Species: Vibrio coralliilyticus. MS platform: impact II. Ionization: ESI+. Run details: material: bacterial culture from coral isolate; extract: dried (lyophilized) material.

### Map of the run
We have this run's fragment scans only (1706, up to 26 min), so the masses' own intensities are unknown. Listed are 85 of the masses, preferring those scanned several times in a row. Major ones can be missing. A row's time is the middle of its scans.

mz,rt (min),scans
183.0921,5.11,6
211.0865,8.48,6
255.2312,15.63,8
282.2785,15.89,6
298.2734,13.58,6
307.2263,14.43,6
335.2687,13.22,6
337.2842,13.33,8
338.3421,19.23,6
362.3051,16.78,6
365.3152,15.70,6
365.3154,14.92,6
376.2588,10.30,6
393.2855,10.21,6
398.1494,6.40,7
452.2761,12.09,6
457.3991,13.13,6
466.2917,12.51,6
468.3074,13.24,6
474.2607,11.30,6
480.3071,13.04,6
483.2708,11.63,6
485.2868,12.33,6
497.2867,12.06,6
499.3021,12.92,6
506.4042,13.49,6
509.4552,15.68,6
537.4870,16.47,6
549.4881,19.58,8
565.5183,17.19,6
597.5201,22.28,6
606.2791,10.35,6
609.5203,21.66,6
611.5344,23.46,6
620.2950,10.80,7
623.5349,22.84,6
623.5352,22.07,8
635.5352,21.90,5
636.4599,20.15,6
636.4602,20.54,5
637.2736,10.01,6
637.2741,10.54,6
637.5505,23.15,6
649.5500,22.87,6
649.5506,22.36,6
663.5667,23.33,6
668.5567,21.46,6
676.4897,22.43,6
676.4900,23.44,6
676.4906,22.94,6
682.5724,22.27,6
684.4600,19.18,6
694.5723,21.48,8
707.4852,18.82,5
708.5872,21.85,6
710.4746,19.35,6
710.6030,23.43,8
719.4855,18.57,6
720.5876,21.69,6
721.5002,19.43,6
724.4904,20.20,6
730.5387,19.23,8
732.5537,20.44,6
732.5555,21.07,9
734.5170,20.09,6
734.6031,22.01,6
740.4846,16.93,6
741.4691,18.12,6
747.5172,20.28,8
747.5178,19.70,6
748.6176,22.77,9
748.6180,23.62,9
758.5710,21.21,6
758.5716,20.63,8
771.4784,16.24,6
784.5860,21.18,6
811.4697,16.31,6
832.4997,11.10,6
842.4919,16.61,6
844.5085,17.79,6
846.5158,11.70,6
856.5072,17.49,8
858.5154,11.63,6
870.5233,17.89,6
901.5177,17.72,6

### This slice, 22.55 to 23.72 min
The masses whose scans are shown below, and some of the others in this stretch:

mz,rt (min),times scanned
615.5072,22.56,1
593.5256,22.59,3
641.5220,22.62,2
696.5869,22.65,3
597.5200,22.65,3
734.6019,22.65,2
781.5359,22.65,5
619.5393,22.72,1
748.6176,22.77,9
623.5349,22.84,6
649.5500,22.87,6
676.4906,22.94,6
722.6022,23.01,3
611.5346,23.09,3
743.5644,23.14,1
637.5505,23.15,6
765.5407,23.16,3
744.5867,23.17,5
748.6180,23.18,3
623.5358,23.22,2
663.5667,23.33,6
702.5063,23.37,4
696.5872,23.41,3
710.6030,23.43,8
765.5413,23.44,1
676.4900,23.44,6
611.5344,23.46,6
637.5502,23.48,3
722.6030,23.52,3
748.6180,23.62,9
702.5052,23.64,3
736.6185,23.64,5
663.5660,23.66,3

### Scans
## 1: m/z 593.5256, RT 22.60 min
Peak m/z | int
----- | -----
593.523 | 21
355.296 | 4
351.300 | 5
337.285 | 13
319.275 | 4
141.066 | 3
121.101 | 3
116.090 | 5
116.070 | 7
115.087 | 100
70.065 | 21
Best ion formula, uncertain: C36H69N2O4+. Another ion of the same compound would help confirm this. Confidence 0.80.
Fragment ions:
  70.065 C4H8N+
  115.087 C5H11N2O+
  116.070 C5H10NO2+
  337.285 C20H37N2O2+
  351.300 C21H39N2O2+
  355.296 C20H39N2O3+
  593.523 precursor

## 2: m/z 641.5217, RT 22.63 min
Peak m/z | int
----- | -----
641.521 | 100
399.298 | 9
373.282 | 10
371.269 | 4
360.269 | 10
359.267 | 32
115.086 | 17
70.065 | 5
By mass alone: 115.086 C5H11N2O+, 70.065 C4H8N+. Commonly read as 70.065 (proline immonium), though other structures fit.

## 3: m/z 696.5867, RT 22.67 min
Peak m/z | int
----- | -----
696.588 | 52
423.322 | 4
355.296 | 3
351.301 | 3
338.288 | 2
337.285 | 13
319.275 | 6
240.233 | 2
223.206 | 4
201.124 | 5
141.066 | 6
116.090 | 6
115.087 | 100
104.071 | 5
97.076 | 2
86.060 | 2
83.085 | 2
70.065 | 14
Best ion formula, uncertain: C40H78N3O6+. Confidence 0.64.
Fragment ions:
  70.065 C4H8N+
  104.071 C4H10NO2+
  115.087 C5H11N2O+
  141.066 C6H9N2O2+
  201.124 C9H17N2O3+
  223.206 C15H27O+
  319.275 C20H35N2O+
  337.285 C20H37N2O2+
  696.588 precursor

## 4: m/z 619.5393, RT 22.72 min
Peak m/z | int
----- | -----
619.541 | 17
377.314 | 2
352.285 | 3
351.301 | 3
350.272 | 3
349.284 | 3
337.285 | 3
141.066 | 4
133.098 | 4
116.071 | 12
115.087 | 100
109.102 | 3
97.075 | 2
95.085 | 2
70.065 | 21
Best ion formula, uncertain: C38H71N2O4+. Another ion of the same compound would help confirm this. Confidence 0.81.
Fragment ions:
  70.065 C4H8N+
  115.087 C5H11N2O+
  116.071 C5H10NO2+
  619.541 precursor

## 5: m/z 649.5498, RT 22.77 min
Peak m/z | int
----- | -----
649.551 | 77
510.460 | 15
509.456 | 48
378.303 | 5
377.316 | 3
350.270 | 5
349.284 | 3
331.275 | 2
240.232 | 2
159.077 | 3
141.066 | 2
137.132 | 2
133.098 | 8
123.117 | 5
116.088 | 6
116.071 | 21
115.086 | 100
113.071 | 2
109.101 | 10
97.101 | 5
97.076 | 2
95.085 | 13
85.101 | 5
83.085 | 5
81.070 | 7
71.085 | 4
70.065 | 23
[M+H]+ of C39H72N2O5; a weak lead is CCCCCCCC=CCC=CCCCCCCCCCCCC(=O)OC(CCC)CCCCCC(=O)NC(CCCN)C(=O)O or something close to it. Confidence 0.51.
Fragment ions:
  70.065 C4H8N+
  81.070 C6H9+
  83.085 C6H11+
  85.101 C6H13+
  95.085 C7H11+
  97.101 C7H13+
  109.101 C8H13+
  115.086 C5H11N2O+
  116.071 C5H10NO2+
  123.117 C9H15+
  133.098 C5H13N2O2+
  350.270 C21H36NO3+
  509.456 C32H61O4+
  649.551 precursor

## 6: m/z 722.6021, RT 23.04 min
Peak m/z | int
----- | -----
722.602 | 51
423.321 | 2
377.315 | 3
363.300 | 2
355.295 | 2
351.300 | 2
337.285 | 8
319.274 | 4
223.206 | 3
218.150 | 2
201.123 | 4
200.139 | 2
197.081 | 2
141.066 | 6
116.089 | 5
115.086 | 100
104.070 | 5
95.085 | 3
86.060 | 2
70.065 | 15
Ranked ion formulas (unconfirmed): C42H80N3O6+, score 0.25. By mass alone: 141.066 C6H9N2O2+, 115.086 C5H11N2O+, 70.065 C4H8N+.

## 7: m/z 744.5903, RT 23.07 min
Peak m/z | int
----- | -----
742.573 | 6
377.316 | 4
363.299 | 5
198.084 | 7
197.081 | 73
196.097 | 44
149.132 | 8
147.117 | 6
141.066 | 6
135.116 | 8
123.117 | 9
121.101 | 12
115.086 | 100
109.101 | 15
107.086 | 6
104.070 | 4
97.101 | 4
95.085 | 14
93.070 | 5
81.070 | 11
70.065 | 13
By mass alone: 149.132 C11H17+, 147.117 C11H15+, 135.116 C10H15+, 123.117 C9H15+, 121.101 C9H13+, 115.086 C5H11N2O+, 109.101 C8H13+, 107.086 C8H11+, 95.085 C7H11+, 93.070 C7H9+, 81.070 C6H9+, 70.065 C4H8N+.

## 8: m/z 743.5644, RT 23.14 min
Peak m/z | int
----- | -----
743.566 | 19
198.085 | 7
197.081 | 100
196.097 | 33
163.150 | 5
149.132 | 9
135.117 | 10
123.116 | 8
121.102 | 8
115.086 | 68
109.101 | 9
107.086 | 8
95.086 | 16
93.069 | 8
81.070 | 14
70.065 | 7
Ranked ion formulas (unconfirmed): C41H80N2O7P+, score 0.08. By mass alone: 149.132 C11H17+, 135.117 C10H15+, 123.116 C9H15+, 121.102 C9H13+, 115.086 C5H11N2O+, 109.101 C8H13+, 107.086 C8H11+, 95.086 C7H11+, 81.070 C6H9+, 70.065 C4H8N+.

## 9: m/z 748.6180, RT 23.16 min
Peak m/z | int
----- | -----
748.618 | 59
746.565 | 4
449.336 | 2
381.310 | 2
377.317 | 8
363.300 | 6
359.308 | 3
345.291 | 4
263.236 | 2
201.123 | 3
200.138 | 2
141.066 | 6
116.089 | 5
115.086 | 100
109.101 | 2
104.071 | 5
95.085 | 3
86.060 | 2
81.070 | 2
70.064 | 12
By mass alone: 141.066 C6H9N2O2+, 115.086 C5H11N2O+, 70.064 C4H8N+.

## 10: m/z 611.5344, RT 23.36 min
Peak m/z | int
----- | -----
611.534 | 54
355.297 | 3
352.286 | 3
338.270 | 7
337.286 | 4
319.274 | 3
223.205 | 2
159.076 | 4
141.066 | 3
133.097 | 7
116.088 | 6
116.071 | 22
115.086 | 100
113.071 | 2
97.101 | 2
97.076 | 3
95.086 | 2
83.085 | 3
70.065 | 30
Likely formula C36H70N2O5 ([M+H]+, ion C36H71N2O5+). Confidence 1.00.
Fragment ions:
  70.065 C4H8N+
  115.086 C5H11N2O+
  116.071 C5H10NO2+
  133.097 C5H13N2O2+
  338.270 C20H36NO3+
  611.534 precursor
Possible structures for C36H70N2O5 [M+H]+ (probability):
  0.09 CCCCCCCCCCCCCCCC(=O)OC(CCCCCCC)CCCCCCC(=O)NC(CCCN)C(=O)O
  0.06 CCCCCCCCCCCCCCCC(=O)OC(CCCCCCCCCCCC)CC(=O)NC(CCCN)C(=O)O (in silico)
  0.85 other

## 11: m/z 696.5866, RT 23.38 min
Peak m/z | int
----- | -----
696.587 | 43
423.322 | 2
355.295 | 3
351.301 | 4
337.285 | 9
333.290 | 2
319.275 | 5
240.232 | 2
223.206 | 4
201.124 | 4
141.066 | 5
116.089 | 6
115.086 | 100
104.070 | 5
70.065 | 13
Best ion formula, uncertain: C40H78N3O6+. Confidence 0.64.
Fragment ions:
  70.065 C4H8N+
  104.070 C4H10NO2+
  115.086 C5H11N2O+
  141.066 C6H9N2O2+
  201.124 C9H17N2O3+
  319.275 C20H35N2O+
  337.285 C20H37N2O2+
  351.301 C21H39N2O2+
  696.587 precursor

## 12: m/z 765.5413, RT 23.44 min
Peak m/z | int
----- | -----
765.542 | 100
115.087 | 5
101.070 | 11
Best ion formula, uncertain: C49H74NaO5+. Another ion of the same compound would help confirm this.

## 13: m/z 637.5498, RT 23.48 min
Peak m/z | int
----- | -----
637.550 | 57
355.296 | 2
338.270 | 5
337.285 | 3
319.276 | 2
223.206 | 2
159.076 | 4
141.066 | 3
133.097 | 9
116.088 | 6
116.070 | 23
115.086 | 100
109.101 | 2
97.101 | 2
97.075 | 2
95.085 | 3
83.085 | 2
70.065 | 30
Likely formula C38H72N2O5 ([M+H]+, ion C38H73N2O5+). Confidence 0.93.
Fragment ions:
  70.065 C4H8N+
  115.086 C5H11N2O+
  116.070 C5H10NO2+
  133.097 C5H13N2O2+
  159.076 C6H11N2O3+
  338.270 C20H36NO3+
  637.550 precursor
Possible structures for C38H72N2O5 [M+H]+ (probability):
  0.12 CCCCCCCCC=CCCCCCCCC(=O)OC(CCCCCCC)CCCCCCC(=O)NC(CCCN)C(=O)O
  0.04 CCCCCCC=CCCCCCCCC(=O)OC(CCCCCCCC)CCCCCCCC(=O)NC(CCCN)C(=O)O
  0.04 CCCCCCCCC=CCCCCCCCC(=O)OC(CCCCCCCCCCCC)CC(=O)NC(CCCN)C(=O)O (in silico)
  0.03 CCCCCCCCC=CCCCCCCCCCC(=O)OC(CCCCCC)CCCCCC(=O)NC(CCCN)C(=O)O
  0.77 other

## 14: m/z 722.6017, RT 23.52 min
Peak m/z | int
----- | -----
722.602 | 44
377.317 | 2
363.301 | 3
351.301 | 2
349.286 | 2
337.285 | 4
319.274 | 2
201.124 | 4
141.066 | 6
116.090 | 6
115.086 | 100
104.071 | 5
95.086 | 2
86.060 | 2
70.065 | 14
By mass alone: 141.066 C6H9N2O2+, 115.086 C5H11N2O+, 70.065 C4H8N+.

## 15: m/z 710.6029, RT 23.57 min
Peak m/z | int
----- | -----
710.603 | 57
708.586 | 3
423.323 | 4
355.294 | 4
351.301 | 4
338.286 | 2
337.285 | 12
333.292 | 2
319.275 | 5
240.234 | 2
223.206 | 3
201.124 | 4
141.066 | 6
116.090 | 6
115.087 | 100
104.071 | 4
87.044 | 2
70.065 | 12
Likely formula C41H79N3O6 ([M+H]+, ion C41H80N3O6+). Confidence 0.90.
Fragment ions:
  70.065 C4H8N+
  115.087 C5H11N2O+
  141.066 C6H9N2O2+
  319.275 C20H35N2O+
  337.285 C20H37N2O2+
  710.603 precursor
Possible structures for C41H79N3O6 [M+H]+ (probability):
  0.11 CCCCCCCCCCCCCCCC(=O)OC(CCCCCCCCCCCCC)CC(=O)NC(CCCN)C(=O)NCCCC(=O)O (in silico)
  0.89 other

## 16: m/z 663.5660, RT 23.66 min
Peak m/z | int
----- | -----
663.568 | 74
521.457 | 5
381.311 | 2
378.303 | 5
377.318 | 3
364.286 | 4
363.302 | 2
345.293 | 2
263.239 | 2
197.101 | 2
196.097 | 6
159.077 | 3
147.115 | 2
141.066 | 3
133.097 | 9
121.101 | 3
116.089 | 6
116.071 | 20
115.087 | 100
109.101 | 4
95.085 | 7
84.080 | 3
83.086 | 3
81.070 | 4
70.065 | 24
Likely formula C40H74N2O5 ([M+H]+, ion C40H75N2O5+). Confidence 0.95.
Fragment ions:
  70.065 C4H8N+
  81.070 C6H9+
  95.085 C7H11+
  115.087 C5H11N2O+
  116.071 C5H10NO2+
  133.097 C5H13N2O2+
  196.097 C10H14NO3+
  364.286 C22H38NO3+
  521.457 C33H61O4+
  663.568 precursor
Possible structures for C40H74N2O5 [M+H]+ (probability):
  0.08 CCCCCCCC=CCCCCCCCC(=O)OC(C=CCCCCCCCC)CCCCCCC(=O)NC(CCCN)C(=O)O
  0.04 CCCCCC=CCC=CCCCCCCCC(=O)OC(CCCCCCCC)CCCCCCCC(=O)NC(CCCN)C(=O)O
  0.03 CCCCCC=CCC=CCCCCCCCCCCCC(=O)OC(CCCCCC)CCCCCC(=O)NC(CCCN)C(=O)O
  0.85 other

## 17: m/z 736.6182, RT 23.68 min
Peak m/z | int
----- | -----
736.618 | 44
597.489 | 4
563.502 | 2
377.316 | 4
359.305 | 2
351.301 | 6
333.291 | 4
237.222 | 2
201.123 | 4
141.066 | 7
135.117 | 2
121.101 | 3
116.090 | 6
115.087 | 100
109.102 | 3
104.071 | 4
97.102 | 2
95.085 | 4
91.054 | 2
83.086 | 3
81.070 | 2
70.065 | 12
Ranked ion formulas (unconfirmed): C43H82N3O6+, score 0.45. By mass alone: 115.087 C5H11N2O+, 70.065 C4H8N+.

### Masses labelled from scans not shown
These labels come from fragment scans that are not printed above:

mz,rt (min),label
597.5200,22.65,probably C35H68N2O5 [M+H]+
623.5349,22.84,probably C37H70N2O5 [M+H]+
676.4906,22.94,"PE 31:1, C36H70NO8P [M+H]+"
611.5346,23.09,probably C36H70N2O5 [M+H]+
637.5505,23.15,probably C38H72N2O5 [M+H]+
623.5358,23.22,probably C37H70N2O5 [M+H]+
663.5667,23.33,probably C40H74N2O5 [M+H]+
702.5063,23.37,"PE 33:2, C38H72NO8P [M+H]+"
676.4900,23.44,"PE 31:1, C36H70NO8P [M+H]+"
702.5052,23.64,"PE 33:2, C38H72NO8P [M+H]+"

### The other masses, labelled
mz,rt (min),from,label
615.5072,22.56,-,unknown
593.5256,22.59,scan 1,tentatively C36H69N2O4+
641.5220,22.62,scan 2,unknown
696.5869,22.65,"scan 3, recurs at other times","tentatively C40H78N3O6+ (perhaps background, or a peak's tail)"
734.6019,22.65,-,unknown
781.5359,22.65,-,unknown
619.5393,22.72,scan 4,tentatively C38H71N2O4+
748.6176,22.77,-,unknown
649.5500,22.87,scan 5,"tentatively CCCCCCCC=CCC=CCCCCCCCCCCCC(=O)OC(CCC)CCCCCC(=O)NC(CCCN)C(=O)O or an isomer, C39H72N2O5 [M+H]+"
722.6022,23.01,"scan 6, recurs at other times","unknown (perhaps background, or a peak's tail)"
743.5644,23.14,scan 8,unknown
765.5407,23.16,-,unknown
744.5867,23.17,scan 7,unknown
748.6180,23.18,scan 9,unknown
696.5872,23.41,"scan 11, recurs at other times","tentatively C40H78N3O6+ (perhaps background, or a peak's tail)"
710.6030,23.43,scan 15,probably C41H79N3O6 [M+H]+
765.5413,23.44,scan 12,tentatively C49H74NaO5+
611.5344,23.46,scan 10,probably C36H70N2O5 [M+H]+
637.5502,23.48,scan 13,probably C38H72N2O5 [M+H]+
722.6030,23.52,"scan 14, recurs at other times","unknown (perhaps background, or a peak's tail)"
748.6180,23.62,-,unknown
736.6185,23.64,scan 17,unknown
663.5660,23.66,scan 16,probably C40H74N2O5 [M+H]+